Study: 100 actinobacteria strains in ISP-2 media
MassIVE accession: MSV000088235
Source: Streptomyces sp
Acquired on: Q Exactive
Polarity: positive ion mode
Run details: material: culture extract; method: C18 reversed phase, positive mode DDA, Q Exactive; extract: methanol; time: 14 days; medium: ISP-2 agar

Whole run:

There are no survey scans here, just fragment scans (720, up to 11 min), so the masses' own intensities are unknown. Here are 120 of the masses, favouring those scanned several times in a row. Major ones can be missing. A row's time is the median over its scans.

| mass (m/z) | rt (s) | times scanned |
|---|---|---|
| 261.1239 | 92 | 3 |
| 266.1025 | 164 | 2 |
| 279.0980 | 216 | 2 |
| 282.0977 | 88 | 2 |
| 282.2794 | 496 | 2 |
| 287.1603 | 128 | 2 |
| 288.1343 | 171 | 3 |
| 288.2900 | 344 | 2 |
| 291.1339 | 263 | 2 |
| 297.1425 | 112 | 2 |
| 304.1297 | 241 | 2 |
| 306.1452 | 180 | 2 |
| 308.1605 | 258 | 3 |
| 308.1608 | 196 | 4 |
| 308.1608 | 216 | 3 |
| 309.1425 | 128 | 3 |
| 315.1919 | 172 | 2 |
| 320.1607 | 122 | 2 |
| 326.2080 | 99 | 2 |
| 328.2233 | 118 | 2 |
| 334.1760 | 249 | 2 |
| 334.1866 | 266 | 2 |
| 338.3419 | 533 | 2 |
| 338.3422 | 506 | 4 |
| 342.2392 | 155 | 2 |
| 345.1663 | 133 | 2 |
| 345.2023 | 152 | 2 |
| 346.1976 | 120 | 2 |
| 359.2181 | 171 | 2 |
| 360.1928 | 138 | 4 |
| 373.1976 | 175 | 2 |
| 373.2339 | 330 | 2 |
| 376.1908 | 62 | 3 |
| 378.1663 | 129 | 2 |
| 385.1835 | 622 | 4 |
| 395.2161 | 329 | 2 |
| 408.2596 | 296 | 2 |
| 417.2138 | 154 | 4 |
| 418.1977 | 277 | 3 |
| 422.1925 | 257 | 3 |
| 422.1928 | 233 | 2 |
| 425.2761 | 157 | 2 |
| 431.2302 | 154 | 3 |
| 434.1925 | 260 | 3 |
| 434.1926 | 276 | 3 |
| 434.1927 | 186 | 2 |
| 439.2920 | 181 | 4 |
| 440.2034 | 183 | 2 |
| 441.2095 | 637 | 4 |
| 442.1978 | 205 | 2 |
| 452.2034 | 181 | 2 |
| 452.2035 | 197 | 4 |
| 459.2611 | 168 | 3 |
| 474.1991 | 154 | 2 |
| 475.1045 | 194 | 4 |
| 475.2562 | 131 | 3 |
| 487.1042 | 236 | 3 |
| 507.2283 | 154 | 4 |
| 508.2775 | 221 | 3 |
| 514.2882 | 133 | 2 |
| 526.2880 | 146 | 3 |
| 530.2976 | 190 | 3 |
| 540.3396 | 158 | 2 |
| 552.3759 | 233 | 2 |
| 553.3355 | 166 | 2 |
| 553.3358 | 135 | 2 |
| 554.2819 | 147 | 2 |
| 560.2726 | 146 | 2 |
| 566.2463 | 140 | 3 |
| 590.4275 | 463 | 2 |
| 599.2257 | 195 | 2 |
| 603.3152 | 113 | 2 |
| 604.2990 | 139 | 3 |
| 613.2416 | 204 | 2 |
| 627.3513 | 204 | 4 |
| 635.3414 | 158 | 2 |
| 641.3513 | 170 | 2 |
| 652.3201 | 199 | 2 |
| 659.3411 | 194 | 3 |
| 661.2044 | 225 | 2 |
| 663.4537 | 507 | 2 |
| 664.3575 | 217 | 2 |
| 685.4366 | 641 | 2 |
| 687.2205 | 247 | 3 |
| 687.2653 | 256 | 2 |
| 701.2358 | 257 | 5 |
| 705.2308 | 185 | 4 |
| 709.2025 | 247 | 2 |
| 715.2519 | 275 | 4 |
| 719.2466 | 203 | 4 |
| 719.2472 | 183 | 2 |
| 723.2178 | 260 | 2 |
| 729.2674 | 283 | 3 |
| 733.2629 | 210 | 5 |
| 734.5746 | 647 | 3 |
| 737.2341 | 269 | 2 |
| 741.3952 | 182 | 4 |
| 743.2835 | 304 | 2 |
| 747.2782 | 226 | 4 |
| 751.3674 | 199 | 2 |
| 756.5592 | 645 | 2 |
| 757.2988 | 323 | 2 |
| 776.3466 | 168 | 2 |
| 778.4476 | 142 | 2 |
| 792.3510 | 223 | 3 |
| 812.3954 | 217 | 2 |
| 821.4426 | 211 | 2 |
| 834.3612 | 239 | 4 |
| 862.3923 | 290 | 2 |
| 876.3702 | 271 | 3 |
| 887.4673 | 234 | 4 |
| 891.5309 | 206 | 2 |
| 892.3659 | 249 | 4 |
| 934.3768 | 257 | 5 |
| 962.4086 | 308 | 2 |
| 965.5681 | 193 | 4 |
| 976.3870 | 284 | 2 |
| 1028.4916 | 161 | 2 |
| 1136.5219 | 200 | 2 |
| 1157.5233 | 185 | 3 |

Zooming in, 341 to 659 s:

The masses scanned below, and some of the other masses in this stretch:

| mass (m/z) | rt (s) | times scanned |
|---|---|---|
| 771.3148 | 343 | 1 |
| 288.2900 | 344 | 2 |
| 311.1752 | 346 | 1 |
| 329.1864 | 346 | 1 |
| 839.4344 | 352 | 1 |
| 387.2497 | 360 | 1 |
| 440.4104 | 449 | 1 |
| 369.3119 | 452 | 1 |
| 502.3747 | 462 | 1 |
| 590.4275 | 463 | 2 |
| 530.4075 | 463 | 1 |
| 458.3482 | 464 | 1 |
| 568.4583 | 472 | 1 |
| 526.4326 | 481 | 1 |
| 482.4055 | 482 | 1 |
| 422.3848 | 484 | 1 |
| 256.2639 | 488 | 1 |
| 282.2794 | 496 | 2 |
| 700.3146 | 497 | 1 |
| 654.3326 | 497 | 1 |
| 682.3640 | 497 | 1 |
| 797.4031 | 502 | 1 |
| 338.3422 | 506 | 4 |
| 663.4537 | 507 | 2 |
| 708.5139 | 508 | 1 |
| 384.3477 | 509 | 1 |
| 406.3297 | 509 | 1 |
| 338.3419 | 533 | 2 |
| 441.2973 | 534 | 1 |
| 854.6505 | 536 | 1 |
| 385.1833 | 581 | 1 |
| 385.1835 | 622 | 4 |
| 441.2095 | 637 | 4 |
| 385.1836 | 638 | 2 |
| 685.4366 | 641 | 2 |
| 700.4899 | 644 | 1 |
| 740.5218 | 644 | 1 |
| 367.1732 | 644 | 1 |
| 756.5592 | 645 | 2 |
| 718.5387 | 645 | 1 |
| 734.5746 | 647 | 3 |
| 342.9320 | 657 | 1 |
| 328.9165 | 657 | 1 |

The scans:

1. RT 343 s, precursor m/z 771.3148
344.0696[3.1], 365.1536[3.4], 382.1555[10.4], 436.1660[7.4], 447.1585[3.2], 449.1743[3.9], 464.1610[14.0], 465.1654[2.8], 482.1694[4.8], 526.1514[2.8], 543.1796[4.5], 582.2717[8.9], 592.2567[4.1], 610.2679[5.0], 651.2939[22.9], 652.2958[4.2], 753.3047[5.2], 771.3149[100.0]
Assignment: Mass differences fit H2O to 753.3047.

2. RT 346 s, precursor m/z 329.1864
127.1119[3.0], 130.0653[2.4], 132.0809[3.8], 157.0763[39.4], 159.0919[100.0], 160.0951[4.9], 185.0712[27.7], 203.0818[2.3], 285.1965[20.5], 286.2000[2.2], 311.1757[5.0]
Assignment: C19H25N2O3+; most likely C19H24N2O3 as [M+H]+. No structure assigned.
Peaks:
- 157.0763: C10H9N2+
- 159.0919: C10H11N2+
- 185.0712: C11H9N2O+
- 285.1965: C18H25N2O+ (loss of CO2)
- 311.1757: C19H23N2O2+ (loss of H2O)

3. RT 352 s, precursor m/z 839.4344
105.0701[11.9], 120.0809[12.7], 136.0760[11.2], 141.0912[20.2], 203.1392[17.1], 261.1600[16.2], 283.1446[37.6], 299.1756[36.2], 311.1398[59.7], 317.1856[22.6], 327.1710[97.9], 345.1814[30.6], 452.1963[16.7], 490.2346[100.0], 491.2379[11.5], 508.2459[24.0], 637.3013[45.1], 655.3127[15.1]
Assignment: Best ion formula, uncertain: C46H59N6O9+.
Peaks:
- 105.0701: C8H9+
- 120.0809: C8H10N+
- 136.0760: C8H10NO+
- 141.0912: C8H13O2+
- 203.1392: C9H19N2O3+
- 261.1600: C15H21N2O2+
- 283.1446: C17H19N2O2+
- 299.1756: C18H23N2O2+
- 311.1398: C18H19N2O3+
- 317.1856: C18H25N2O3+
- 327.1710: C19H23N2O3+
- 452.1963: C28H26N3O3+
- 490.2346: C28H32N3O5+
- 655.3127: C37H43N4O7+

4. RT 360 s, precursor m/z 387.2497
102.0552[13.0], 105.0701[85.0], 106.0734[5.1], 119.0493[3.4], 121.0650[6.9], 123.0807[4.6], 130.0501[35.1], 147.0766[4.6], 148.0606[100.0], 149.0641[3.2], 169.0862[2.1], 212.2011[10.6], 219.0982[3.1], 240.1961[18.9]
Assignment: Best ion formula, uncertain: C19H35N2O6+. Class: Carboxylic acids and derivatives.
Peaks:
- 102.0552: C4H8NO2+
- 105.0701: C8H9+
- 121.0650: C8H9O+
- 123.0807: C8H11O+
- 130.0501: C5H8NO3+
- 147.0766: C5H11N2O3+
- 148.0606: C5H10NO4+
- 212.2011: C13H26NO+
- 240.1961: C14H26NO2+

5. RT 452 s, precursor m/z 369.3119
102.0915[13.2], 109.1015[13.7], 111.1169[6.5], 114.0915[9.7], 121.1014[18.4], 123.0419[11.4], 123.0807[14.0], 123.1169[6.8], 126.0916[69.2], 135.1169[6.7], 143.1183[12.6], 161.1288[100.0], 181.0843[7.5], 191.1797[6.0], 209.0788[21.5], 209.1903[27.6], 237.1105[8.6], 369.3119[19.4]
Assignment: Best ion formula, uncertain: C21H41N2O3+. This scan alone may not settle the call.
Peaks:
- 102.0915: C5H12NO+
- 109.1015: C8H13+
- 111.1169: C8H15+
- 114.0915: C6H12NO+
- 121.1014: C9H13+
- 123.0807: C8H11O+
- 123.1169: C9H15+
- 126.0916: C7H12NO+
- 135.1169: C10H15+
- 143.1183: C7H15N2O+
- 161.1288: C7H17N2O2+
- 191.1797: C14H23+
- 209.1903: C14H25O+
- 369.3119: precursor

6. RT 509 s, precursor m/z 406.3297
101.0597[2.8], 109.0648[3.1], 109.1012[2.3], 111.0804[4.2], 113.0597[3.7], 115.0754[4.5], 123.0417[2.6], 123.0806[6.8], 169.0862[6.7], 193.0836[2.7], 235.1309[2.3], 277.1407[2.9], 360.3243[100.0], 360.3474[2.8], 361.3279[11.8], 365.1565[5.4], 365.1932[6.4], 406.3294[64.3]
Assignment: C23H45NNaO3+; most likely C23H45NO3 as [M+Na]+. No structure assigned. Another ion of the same compound would help confirm this.
Peaks:
- 111.0804: C7H11O+
- 115.0754: C6H11O2+
- 123.0806: C8H11O+
- 169.0862: C9H13O3+
- 360.3243: C22H43NNaO+ (loss of CH2O2)
- 406.3294: precursor

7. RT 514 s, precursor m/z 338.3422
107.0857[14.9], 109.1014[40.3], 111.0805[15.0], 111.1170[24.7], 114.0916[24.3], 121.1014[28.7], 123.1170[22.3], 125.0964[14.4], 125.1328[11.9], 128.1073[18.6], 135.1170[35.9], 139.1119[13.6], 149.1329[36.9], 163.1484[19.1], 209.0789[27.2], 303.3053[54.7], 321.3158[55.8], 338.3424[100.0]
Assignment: [M+H]+ of C22H43NO. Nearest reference: FA 22:1 amide; the fit is partial. Class: fatty acid amide.
Peaks:
- 109.1014: C8H13+
- 111.1170: C8H15+
- 114.0916: C6H12NO+
- 121.1014: C9H13+
- 123.1170: C9H15+
- 125.1328: C9H17+
- 128.1073: C7H14NO+
- 135.1170: C10H15+
- 139.1119: C9H15O+
- 149.1329: C11H17+
- 163.1484: C12H19+
- 303.3053: C22H39+ (loss of H2O + NH3)
- 321.3158: C22H41O+ (loss of NH3)
- 338.3424: precursor

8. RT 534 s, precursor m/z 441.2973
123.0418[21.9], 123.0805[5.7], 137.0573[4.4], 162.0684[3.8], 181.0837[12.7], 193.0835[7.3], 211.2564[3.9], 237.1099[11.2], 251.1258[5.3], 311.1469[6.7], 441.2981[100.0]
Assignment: Best ion formula, uncertain: C26H42NaO4+.
Peaks:
- 123.0418: C5H8NaO2+
- 123.0805: C8H11O+
- 137.0573: C6H10NaO2+
- 162.0684: C10H10O2+•
- 181.0837: C8H14NaO3+
- 193.0835: C9H14NaO3+
- 237.1099: C11H18NaO4+
- 251.1258: C12H20NaO4+
- 441.2981: precursor

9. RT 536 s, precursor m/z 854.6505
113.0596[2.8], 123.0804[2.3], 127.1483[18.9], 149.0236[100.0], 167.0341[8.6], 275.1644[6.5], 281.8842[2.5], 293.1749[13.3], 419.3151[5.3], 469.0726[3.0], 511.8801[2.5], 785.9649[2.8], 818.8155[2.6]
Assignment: Best ion formula, uncertain: C52H88NO8+. Another ion of the same compound would help confirm this.
Peaks:
- 127.1483: C9H19+
- 149.0236: C8H5O3+
- 167.0341: C8H7O4+
- 275.1644: C17H23O3+
- 293.1749: C17H25O4+
- 419.3151: C26H43O4+

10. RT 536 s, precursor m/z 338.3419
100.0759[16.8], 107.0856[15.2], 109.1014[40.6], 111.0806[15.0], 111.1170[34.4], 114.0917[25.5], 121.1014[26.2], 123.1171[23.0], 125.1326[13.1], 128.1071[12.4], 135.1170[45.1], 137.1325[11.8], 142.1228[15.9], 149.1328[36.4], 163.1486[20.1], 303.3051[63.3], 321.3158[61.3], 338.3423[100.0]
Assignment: Level 3: C22H43NO | [M+H]+ | FA 22:1 amide or isomer. Double-bond position and branching are not determined. Belongs to fatty acid amide.
Peaks:
- 109.1014: C8H13+
- 111.1170: C8H15+
- 114.0917: C6H12NO+
- 121.1014: C9H13+
- 123.1171: C9H15+
- 125.1326: C9H17+
- 128.1071: C7H14NO+
- 135.1170: C10H15+
- 137.1325: C10H17+
- 142.1228: C8H16NO+
- 149.1328: C11H17+
- 163.1486: C12H19+
- 303.3051: C22H39+ (loss of H2O + NH3)
- 321.3158: C22H41O+ (loss of NH3)
- 338.3423: precursor

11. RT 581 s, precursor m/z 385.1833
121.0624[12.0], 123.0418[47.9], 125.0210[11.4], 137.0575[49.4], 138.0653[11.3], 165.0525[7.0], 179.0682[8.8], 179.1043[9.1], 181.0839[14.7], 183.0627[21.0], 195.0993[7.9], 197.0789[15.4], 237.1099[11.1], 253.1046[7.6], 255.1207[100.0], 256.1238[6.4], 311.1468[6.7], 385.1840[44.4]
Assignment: Best ion formula, uncertain: C17H30NaO8+.
Peaks:
- 121.0624: C6H10NaO+
- 123.0418: C5H8NaO2+
- 125.0210: C4H6NaO3+
- 137.0575: C6H10NaO2+
- 165.0525: C7H10NaO3+
- 179.0682: C8H12NaO3+
- 179.1043: C9H16NaO2+
- 181.0839: C8H14NaO3+
- 183.0627: C7H12NaO4+
- 195.0993: C9H16NaO3+
- 197.0789: C8H14NaO4+
- 237.1099: C11H18NaO4+
- 253.1046: C11H18NaO5+
- 255.1207: C11H20NaO5+
- 311.1468: C14H24NaO6+ (loss of C3H6O2)
- 385.1840: precursor

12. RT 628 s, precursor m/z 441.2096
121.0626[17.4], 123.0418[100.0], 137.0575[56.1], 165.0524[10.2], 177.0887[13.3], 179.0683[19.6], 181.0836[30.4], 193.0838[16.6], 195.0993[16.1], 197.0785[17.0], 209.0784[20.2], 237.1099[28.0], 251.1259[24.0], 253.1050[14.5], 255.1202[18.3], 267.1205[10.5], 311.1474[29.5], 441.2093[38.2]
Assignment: C20H34NaO9+; most likely C20H34O9 as [M+Na]+. No structure assigned.
Peaks:
- 121.0626: C6H10NaO+
- 123.0418: C5H8NaO2+
- 137.0575: C6H10NaO2+
- 165.0524: C7H10NaO3+
- 177.0887: C9H14NaO2+
- 179.0683: C8H12NaO3+
- 181.0836: C8H14NaO3+
- 193.0838: C9H14NaO3+
- 195.0993: C9H16NaO3+
- 197.0785: C8H14NaO4+
- 209.0784: C9H14NaO4+
- 237.1099: C11H18NaO4+
- 251.1259: C12H20NaO4+
- 253.1050: C11H18NaO5+
- 255.1202: C11H20NaO5+
- 267.1205: C12H20NaO5+
- 441.2093: precursor

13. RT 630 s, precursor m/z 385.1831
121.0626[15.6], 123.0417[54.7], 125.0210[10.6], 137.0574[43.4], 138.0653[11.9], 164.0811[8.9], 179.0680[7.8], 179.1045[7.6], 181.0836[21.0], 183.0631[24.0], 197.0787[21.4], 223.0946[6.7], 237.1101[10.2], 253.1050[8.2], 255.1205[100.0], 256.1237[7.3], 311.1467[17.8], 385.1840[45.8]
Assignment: Best ion formula, uncertain: C17H30NaO8+.
Peaks:
- 121.0626: C6H10NaO+
- 123.0417: C5H8NaO2+
- 125.0210: C4H6NaO3+
- 137.0574: C6H10NaO2+
- 179.0680: C8H12NaO3+
- 179.1045: C9H16NaO2+
- 181.0836: C8H14NaO3+
- 183.0631: C7H12NaO4+
- 197.0787: C8H14NaO4+
- 223.0946: C10H16NaO4+
- 237.1101: C11H18NaO4+
- 253.1050: C11H18NaO5+
- 255.1205: C11H20NaO5+
- 311.1467: C14H24NaO6+ (loss of C3H6O2)
- 385.1840: precursor

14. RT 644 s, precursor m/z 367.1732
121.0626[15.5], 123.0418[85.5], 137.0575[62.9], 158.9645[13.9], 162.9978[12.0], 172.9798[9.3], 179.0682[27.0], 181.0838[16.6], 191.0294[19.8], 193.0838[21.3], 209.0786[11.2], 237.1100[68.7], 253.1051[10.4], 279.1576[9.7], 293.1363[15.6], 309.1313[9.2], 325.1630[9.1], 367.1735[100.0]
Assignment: C17H28NaO7+; most likely C17H28O7 as [M+Na]+. No structure assigned.
Peaks:
- 121.0626: C6H10NaO+
- 123.0418: C5H8NaO2+
- 137.0575: C6H10NaO2+
- 179.0682: C8H12NaO3+
- 181.0838: C8H14NaO3+
- 193.0838: C9H14NaO3+
- 209.0786: C9H14NaO4+
- 237.1100: C11H18NaO4+
- 253.1051: C11H18NaO5+
- 293.1363: C14H22NaO5+ (loss of C3H6O2)
- 309.1313: C14H22NaO6+ (loss of C3H6O)
- 325.1630: C15H26NaO6+ (loss of C2H2O)
- 367.1735: precursor

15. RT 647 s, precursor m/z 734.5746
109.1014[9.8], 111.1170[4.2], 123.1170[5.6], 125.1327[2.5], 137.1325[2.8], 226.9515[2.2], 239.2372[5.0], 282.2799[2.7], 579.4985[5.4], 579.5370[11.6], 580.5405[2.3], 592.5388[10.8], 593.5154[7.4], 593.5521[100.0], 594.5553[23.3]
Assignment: Small ions: 123.1170 C9H15+, 109.1014 C8H13+.

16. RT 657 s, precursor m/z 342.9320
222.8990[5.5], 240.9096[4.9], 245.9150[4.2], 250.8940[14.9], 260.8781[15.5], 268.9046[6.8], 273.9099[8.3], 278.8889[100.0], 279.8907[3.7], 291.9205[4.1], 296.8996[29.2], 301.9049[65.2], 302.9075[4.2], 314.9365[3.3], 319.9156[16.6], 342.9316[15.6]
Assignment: Reads as inorganic or metal-containing ion.

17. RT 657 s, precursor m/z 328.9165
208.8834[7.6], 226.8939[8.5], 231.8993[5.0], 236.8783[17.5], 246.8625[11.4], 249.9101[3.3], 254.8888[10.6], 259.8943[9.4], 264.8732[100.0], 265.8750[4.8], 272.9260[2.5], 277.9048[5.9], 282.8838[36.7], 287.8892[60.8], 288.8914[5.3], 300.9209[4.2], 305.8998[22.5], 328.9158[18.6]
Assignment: Reads as inorganic or metal-containing ion.

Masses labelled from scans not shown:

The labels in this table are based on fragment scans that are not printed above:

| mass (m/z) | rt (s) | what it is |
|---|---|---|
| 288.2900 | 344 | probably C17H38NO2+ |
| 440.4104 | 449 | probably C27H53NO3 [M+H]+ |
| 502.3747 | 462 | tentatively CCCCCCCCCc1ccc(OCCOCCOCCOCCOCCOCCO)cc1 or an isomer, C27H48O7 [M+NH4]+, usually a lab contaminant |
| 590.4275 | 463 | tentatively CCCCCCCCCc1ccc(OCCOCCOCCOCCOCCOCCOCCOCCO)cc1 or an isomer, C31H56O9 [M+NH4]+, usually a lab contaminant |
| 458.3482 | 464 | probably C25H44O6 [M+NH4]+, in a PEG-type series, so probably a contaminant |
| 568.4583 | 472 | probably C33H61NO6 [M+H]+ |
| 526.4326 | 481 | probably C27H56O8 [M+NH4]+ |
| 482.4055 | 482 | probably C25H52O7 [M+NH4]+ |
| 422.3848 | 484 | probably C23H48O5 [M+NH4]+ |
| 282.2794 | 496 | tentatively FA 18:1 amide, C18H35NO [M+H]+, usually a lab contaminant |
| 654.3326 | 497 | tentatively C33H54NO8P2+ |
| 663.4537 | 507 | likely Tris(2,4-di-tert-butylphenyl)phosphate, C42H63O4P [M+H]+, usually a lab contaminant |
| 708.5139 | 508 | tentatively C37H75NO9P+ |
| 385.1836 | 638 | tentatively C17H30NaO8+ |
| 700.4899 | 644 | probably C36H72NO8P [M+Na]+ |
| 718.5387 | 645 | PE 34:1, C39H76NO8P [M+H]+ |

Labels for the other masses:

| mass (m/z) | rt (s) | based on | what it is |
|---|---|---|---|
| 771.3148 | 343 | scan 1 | no label |
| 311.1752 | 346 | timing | probably [M+H-H2O]+ of the molecule that gives 329.1864 (C19H24N2O3) |
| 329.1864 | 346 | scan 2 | probably C19H24N2O3 [M+H]+ |
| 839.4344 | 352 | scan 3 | tentatively C46H59N6O9+ |
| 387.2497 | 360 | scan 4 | tentatively C19H35N2O6+ |
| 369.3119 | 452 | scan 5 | tentatively C21H41N2O3+ |
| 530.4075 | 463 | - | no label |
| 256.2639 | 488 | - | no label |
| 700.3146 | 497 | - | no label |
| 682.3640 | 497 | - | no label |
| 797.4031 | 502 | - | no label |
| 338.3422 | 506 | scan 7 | tentatively FA 22:1 amide or an isomer, C22H43NO [M+H]+, usually a lab contaminant |
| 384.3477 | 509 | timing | probably [M+H]+ of the molecule that gives 406.3297 (C23H45NO3) |
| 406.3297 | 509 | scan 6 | probably C23H45NO3 [M+Na]+ |
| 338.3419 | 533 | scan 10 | tentatively FA 22:1 amide or an isomer, C22H43NO [M+H]+, usually a lab contaminant |
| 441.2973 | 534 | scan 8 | tentatively C26H42NaO4+ |
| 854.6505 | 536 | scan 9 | tentatively C52H88NO8+ |
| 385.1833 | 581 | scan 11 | tentatively C17H30NaO8+ |
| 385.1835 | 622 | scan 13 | tentatively C17H30NaO8+ |
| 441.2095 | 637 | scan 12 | probably C20H34O9 [M+Na]+ |
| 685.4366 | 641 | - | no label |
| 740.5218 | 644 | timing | probably [M+Na]+ of the molecule that gives 718.5387 (PE 34:1) |
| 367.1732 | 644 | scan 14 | probably C17H28O7 [M+Na]+ |
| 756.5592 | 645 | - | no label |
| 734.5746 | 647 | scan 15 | no label |
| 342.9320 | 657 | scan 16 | probably an inorganic or metal-containing ion |
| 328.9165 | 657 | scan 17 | probably an inorganic or metal-containing ion |

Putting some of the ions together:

- At 346 s, 2 masses probably come from one molecule, C19H24N2O3: 329.1864 [M+H]+ and 311.1752 [M+H-H2O]+.
- At 509 s, 2 masses probably come from one molecule, C23H45NO3: 406.3297 [M+Na]+ and 384.3477 [M+H]+.
- At 645 s, 2 masses probably come from one molecule, PE 34:1 (C39H76NO8P): 718.5387 [M+H]+ and 740.5218 [M+Na]+.